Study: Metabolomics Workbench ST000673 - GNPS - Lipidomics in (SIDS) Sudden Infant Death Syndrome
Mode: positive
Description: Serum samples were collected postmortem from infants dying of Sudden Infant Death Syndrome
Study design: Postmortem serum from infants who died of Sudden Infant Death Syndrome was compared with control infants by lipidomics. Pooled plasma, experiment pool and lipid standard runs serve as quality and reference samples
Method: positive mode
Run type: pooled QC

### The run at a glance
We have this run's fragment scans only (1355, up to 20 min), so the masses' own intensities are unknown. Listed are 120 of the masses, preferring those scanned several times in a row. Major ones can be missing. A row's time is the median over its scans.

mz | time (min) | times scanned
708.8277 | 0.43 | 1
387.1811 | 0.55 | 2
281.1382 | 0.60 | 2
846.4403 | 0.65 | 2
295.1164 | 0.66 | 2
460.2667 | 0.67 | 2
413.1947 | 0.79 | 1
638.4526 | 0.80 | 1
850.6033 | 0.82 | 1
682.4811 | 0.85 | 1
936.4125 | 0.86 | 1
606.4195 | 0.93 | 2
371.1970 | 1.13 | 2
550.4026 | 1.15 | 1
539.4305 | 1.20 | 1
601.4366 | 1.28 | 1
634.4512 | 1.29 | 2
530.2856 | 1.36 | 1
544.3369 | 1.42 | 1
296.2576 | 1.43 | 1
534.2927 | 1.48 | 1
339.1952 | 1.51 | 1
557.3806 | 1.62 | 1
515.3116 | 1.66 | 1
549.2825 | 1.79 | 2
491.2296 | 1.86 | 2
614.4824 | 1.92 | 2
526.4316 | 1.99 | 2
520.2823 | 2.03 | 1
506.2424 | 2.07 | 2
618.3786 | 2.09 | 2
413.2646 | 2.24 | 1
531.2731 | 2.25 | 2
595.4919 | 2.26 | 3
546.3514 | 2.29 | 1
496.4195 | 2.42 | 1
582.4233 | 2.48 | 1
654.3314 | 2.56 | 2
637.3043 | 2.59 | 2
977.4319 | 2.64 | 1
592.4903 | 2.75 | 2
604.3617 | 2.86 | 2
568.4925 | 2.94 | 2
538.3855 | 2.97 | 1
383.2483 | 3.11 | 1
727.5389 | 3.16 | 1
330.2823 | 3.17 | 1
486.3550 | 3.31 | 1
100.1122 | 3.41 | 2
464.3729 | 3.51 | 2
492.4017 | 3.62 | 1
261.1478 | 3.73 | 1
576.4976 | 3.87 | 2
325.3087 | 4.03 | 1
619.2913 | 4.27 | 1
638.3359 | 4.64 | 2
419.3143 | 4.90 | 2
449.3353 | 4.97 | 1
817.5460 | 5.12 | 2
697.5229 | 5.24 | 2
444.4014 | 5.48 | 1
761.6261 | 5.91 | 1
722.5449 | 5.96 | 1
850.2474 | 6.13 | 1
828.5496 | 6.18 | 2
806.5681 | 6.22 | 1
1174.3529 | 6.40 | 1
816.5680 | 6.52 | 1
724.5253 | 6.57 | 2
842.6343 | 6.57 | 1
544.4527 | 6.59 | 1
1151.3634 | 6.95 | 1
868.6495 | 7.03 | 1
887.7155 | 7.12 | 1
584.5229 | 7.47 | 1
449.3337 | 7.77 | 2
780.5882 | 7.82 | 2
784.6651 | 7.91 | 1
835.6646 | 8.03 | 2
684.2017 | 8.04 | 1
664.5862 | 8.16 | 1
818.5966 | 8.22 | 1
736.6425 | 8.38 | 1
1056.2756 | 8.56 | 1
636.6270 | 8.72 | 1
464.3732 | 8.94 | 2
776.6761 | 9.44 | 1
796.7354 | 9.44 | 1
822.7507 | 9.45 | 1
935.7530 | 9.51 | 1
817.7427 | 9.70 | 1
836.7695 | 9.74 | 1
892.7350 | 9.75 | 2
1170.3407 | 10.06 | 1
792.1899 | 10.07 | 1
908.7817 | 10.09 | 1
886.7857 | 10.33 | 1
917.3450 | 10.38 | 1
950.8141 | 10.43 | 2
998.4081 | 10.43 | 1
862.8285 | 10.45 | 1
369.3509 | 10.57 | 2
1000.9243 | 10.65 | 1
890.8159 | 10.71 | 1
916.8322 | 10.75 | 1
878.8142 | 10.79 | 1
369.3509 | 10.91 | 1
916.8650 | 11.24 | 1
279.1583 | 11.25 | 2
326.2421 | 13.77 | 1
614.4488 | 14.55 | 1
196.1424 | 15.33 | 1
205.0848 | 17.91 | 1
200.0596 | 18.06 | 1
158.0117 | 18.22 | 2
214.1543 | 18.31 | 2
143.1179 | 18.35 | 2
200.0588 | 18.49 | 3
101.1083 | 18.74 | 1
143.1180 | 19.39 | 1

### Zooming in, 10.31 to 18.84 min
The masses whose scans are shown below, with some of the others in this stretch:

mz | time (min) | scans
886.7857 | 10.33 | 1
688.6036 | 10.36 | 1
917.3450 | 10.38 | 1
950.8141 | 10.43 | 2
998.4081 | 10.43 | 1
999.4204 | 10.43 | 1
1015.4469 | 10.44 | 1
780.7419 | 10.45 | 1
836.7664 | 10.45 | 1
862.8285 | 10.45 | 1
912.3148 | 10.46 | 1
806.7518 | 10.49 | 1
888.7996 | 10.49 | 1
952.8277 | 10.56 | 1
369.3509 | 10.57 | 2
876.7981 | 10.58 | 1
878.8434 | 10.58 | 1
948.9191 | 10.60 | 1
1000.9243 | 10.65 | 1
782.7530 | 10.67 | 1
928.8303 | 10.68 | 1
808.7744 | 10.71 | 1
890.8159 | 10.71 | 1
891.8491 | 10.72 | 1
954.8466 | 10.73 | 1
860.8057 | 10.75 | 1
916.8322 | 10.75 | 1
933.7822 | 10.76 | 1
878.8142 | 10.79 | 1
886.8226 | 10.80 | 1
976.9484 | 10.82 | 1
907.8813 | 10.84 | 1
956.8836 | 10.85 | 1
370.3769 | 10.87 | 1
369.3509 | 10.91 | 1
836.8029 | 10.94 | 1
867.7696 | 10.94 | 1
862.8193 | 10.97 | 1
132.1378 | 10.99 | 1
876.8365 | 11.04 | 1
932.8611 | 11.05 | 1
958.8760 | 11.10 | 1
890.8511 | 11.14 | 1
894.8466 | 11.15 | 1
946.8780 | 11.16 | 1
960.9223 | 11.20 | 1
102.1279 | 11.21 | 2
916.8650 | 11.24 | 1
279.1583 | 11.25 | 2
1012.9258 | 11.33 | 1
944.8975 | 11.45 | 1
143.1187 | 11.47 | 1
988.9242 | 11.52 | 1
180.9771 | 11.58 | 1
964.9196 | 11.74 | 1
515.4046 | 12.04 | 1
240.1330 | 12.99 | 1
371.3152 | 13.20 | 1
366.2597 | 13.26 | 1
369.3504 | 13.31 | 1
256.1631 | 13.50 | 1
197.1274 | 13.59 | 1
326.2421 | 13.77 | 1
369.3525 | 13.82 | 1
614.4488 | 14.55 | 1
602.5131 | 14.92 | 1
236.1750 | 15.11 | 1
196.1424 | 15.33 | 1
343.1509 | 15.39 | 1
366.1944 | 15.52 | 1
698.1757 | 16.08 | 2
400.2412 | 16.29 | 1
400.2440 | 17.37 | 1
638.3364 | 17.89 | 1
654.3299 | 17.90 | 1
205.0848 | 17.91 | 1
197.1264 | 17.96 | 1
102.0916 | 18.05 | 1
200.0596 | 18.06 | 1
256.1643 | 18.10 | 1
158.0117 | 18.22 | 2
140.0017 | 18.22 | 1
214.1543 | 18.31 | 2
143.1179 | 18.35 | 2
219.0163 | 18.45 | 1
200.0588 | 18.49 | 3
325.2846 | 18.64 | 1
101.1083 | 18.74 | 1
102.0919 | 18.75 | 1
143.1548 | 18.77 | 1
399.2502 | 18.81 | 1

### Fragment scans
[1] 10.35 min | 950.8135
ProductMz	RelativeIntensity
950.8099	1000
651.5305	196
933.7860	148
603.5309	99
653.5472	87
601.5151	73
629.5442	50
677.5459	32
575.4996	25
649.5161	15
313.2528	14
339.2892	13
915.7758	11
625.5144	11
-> Lipid: TG 58:7 (C61H104O6, [M+NH4]+).

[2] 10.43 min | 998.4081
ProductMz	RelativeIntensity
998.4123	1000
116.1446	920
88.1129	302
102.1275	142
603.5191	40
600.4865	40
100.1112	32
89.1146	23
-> By mass alone: 102.1275 C6H16N+, 88.1129 C5H14N+.

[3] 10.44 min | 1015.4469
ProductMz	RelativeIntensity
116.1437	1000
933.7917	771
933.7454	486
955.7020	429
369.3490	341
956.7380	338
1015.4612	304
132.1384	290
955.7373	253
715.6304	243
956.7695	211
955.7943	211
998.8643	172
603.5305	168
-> By mass alone: 132.1384 C7H18NO+, 116.1437 C7H18N+.

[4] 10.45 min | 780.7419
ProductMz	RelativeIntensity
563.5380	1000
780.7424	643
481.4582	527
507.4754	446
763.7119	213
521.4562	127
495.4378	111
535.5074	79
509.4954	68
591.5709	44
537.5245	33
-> C49H98NO5+; most likely C49H94O5 as [M+NH4]+. No structure assigned. Class: Glycerolipids.

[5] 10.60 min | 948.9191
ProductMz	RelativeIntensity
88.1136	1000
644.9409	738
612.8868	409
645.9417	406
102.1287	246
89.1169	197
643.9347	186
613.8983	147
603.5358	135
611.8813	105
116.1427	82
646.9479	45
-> By mass alone: 116.1427 C7H18N+, 102.1287 C6H16N+.

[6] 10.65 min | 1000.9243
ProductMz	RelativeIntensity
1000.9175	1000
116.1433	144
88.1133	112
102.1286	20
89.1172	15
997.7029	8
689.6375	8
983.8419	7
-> By mass alone: 116.1433 C7H18N+, 102.1286 C6H16N+.

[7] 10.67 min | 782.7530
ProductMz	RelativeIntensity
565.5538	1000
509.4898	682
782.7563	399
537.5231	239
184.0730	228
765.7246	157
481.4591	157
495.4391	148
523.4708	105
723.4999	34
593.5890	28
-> Tentative composition C49H100NO5+.

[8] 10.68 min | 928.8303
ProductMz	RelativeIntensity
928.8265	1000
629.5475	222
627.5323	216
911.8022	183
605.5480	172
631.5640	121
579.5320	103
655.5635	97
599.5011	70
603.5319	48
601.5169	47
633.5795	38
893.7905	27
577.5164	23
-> [M+NH4]+ of TG 56:4, C59H106O6 (rule-based lipid annotation).

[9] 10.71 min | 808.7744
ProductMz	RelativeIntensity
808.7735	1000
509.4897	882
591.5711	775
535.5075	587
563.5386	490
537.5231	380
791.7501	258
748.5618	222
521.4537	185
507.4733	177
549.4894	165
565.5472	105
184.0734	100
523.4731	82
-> C51H102NO5+; most likely C51H98O5 as [M+NH4]+. No structure assigned. Class: Glycerolipids.

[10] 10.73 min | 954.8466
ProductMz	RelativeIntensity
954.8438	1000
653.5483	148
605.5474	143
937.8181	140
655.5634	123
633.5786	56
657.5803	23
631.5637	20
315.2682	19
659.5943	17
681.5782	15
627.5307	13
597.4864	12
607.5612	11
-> Lipid: TG 58:5 (C61H108O6, [M+NH4]+).

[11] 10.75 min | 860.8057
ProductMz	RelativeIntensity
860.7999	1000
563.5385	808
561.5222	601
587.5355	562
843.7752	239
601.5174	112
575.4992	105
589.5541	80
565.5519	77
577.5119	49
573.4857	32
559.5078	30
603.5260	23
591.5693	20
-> TG O-52:3, C55H102O5, [M+NH4]+ (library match). Sum composition; the individual chains are not resolved. (ether triacylglycerol)

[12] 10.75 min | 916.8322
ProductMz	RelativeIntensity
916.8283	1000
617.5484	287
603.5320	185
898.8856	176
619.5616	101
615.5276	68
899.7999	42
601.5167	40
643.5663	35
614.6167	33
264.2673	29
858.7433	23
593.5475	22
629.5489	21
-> Lipid: TG 55:3 (C58H106O6, [M+NH4]+).

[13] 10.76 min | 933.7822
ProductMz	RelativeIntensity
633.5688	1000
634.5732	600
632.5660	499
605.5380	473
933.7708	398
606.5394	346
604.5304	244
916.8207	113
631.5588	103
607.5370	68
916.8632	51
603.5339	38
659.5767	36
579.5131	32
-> Elutes with scan 8, and the two masses fit one molecule, C59H106O6, as [M+NH4]+ there and [M+Na]+ here. So this ion is probably C59H106NaO6+.

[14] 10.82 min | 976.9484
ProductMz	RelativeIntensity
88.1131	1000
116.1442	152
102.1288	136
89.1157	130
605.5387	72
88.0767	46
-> By mass alone: 116.1442 C7H18N+, 88.1131 C5H14N+.

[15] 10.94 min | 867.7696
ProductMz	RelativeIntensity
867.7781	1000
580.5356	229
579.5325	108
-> Composition C55H104NaO5+; not identified further. This ion alone may not settle the call.

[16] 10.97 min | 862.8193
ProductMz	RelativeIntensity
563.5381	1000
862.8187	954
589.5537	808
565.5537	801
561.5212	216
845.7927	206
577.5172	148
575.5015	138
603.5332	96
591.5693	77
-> Lipid TG O-52:2 (C55H104O5, [M+NH4]+), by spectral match. Belongs to ether triacylglycerol.

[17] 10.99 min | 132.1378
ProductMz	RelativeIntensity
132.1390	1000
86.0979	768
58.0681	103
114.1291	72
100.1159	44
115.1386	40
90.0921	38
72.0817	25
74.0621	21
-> Tentative composition C7H18NO+. The call may need more than this one scan.

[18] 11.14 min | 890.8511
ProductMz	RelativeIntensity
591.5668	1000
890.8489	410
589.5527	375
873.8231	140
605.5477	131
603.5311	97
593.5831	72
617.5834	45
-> Losses from the precursor: NH3 to 873.8231. Composition C57H112NO5+; not identified further.

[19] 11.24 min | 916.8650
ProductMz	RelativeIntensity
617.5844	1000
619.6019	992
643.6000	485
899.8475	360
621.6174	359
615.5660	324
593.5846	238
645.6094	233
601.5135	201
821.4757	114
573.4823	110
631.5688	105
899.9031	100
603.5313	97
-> Tentative composition C59H114NO5+.

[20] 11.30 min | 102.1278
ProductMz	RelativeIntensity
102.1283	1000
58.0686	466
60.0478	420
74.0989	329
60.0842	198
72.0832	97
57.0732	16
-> Tentative composition C6H16N+. Some main peaks are unassigned, so the spectrum may be mixed.

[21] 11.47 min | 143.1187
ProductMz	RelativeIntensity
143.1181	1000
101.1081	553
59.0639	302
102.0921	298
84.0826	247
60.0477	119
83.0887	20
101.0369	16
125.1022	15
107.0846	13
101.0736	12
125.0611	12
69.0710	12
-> Losses from the precursor: C2H2O to 101.1081. By mass alone: 102.0921 C5H12NO+, 101.1081 C5H13N2+.

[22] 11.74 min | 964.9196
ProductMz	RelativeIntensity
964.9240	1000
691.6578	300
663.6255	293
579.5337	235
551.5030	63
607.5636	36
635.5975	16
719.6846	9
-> Lipid: TG 58:0 (C61H118O6, [M+NH4]+).

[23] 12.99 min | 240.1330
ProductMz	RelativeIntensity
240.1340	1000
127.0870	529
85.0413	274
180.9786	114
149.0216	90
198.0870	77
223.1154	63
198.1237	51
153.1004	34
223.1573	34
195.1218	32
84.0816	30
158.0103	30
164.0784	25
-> Losses from the precursor: C3H6 to 198.0870. By mass alone: 127.0870 C6H11N2O+, 84.0816 C5H10N+.

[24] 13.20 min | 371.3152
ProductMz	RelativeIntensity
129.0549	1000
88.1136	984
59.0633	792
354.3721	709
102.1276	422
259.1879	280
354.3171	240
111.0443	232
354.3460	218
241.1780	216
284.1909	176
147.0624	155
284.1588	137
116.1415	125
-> By mass alone: 129.0549 C6H9O3+, 111.0443 C6H7O2+, 102.1276 C6H16N+.

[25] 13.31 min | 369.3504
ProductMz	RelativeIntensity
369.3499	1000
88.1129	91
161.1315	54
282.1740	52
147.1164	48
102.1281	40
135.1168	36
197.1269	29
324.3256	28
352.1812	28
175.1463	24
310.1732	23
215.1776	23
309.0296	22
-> Tentative composition C27H45+. The call may need more than this one scan.

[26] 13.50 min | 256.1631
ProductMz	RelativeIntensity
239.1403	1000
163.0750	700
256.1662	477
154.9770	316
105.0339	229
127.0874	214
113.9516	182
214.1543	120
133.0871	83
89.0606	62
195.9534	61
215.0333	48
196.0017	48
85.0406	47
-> Losses from the precursor: C2H2O to 214.1543. Tentative composition C12H22N3O3+.

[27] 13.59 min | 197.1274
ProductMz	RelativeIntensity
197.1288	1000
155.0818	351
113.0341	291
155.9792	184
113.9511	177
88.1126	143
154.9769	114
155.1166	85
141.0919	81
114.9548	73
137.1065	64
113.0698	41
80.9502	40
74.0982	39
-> Losses from the precursor: C2H2O to 155.1166, C3H6 to 155.0818, C2H4O2 to 137.1065. C10H17N2O2+; most likely C10H16N2O2 as [M+H]+. No structure assigned.

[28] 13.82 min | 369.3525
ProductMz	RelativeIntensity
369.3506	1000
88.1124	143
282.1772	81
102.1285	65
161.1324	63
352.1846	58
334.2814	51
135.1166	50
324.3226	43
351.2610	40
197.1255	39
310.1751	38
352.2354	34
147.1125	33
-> By mass alone: 161.1324 C12H17+, 147.1125 C6H15N2O2+, 135.1166 C10H15+, 102.1285 C6H16N+, 88.1124 C5H14N+.

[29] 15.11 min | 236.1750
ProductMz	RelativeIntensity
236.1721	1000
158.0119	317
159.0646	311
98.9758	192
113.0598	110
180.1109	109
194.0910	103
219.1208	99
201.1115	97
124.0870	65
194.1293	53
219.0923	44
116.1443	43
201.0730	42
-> Losses from the precursor: C3H6 to 194.1293. By mass alone: 116.1443 C7H18N+.

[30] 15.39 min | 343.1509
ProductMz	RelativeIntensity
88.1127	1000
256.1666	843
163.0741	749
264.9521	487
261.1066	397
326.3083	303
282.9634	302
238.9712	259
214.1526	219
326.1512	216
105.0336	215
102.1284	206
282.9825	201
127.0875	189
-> By mass alone: 127.0875 C6H11N2O+, 102.1284 C6H16N+, 88.1127 C5H14N+.

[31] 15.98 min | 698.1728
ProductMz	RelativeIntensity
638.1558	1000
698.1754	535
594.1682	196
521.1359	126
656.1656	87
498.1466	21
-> Losses from the precursor: C2H4O2 to 638.1558. Ranked ion formulas (unconfirmed): C24H37NNaO21+ 0.09.

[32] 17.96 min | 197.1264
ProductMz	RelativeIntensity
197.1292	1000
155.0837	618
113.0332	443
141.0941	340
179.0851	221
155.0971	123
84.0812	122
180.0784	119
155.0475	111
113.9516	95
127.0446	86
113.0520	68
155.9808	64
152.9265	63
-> By mass alone: 84.0812 C5H10N+.

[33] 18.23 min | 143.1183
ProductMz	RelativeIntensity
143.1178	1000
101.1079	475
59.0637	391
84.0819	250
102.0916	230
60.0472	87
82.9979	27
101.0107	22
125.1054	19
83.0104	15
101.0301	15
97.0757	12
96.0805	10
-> Losses from the precursor: C2H2O to 101.1079. Composition C7H15N2O+; not identified further.

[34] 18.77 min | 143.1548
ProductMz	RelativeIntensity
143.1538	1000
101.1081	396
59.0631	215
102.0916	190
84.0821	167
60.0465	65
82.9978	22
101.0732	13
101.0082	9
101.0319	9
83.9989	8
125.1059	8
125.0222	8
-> Losses from the precursor: C3H6 to 101.1081, C3H9N to 84.0821. By mass alone: 101.1081 C5H13N2+.

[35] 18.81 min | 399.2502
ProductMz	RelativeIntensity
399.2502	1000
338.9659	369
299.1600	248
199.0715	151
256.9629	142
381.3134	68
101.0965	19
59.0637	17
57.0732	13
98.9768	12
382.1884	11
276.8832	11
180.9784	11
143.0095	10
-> Tentative composition C18H40O7P+.

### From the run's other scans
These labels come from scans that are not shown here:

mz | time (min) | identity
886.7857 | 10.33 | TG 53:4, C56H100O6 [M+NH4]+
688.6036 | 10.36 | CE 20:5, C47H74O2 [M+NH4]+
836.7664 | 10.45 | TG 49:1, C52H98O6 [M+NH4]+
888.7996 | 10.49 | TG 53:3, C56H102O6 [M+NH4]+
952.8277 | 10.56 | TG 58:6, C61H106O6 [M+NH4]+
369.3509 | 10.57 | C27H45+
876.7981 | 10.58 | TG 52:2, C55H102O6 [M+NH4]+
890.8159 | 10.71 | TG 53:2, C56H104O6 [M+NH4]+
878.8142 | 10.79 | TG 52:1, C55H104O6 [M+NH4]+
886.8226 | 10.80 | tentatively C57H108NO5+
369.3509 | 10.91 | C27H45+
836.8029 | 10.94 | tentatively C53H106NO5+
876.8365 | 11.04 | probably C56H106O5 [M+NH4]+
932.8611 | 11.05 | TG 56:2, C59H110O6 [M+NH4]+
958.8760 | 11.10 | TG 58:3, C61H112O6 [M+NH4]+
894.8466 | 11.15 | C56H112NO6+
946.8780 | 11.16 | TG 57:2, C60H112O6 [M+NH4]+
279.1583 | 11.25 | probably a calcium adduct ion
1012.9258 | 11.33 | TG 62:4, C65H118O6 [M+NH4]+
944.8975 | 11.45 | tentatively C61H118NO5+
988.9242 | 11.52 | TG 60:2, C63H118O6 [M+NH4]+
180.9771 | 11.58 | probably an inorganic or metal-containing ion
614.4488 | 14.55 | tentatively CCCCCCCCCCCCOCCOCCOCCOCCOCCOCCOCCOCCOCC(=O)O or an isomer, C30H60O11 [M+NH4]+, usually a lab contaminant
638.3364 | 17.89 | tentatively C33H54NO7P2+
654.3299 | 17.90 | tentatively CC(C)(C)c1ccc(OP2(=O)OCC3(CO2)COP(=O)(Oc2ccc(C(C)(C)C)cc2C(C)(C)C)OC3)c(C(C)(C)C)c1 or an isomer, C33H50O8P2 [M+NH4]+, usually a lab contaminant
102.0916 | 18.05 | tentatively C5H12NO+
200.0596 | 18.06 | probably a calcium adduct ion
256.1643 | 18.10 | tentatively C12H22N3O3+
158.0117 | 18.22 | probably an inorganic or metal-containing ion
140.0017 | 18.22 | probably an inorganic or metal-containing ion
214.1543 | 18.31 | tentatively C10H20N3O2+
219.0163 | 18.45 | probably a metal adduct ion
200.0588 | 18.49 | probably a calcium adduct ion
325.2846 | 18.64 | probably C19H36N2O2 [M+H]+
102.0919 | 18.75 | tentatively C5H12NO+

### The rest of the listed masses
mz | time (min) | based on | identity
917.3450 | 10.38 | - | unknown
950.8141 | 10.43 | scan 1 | TG 58:7, C61H104O6 [M+NH4]+
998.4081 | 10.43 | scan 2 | unknown
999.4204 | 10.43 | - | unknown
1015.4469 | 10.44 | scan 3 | unknown
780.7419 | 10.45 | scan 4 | probably C49H94O5 [M+NH4]+
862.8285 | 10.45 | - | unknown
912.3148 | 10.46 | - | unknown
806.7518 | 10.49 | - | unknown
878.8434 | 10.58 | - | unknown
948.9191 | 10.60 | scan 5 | unknown
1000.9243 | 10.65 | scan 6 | unknown
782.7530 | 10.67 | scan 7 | tentatively C49H100NO5+
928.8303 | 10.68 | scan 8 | TG 56:4, C59H106O6 [M+NH4]+
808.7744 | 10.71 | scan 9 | probably C51H98O5 [M+NH4]+
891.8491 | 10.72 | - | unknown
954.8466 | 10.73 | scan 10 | TG 58:5, C61H108O6 [M+NH4]+
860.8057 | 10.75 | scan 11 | putatively TG O-52:3, C55H102O5 [M+NH4]+
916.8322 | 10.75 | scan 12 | TG 55:3, C58H106O6 [M+NH4]+
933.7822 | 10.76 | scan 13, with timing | probably [M+Na]+ of the molecule that gives 928.8303 (TG 56:4)
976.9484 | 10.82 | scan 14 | unknown
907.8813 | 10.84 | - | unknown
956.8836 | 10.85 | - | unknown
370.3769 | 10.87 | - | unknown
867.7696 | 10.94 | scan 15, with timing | probably [M+Na]+ of the molecule that gives 862.8193 (putatively TG O-52:2)
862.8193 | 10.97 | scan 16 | putatively TG O-52:2, C55H104O5 [M+NH4]+
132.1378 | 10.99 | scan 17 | tentatively C7H18NO+
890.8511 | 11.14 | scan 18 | probably C57H112NO5+
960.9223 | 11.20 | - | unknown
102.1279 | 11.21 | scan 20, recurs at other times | tentatively C6H16N+ (the spectrum may be mixed) (perhaps background, or a peak's tail)
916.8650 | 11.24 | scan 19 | tentatively C59H114NO5+
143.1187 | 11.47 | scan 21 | unknown
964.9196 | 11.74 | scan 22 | TG 58:0, C61H118O6 [M+NH4]+
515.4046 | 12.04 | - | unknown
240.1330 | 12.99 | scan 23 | unknown
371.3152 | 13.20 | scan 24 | unknown
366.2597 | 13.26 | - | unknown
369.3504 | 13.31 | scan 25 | tentatively C27H45+
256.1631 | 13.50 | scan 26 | tentatively C12H22N3O3+
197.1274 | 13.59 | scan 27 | probably C10H16N2O2 [M+H]+
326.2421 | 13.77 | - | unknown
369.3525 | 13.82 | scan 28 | unknown
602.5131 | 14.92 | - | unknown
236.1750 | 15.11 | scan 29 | unknown
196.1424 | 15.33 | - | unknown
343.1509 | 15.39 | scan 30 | unknown
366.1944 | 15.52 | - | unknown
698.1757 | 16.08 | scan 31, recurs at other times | unknown (perhaps background, or a peak's tail)
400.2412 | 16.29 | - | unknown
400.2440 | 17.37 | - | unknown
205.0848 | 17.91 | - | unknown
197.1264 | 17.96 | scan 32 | unknown
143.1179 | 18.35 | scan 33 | probably C7H15N2O+
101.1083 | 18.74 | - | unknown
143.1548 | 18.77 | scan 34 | unknown
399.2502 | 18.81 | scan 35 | tentatively C18H40O7P+

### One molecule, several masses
- At 10.68 min, 2 masses probably come from one molecule, TG 56:4 (C59H106O6): 928.8303 [M+NH4]+ and 933.7822 [M+Na]+.
- At 10.97 min, 2 masses probably come from one molecule, putatively TG O-52:2 (C55H104O5): 862.8193 [M+NH4]+ and 867.7696 [M+Na]+.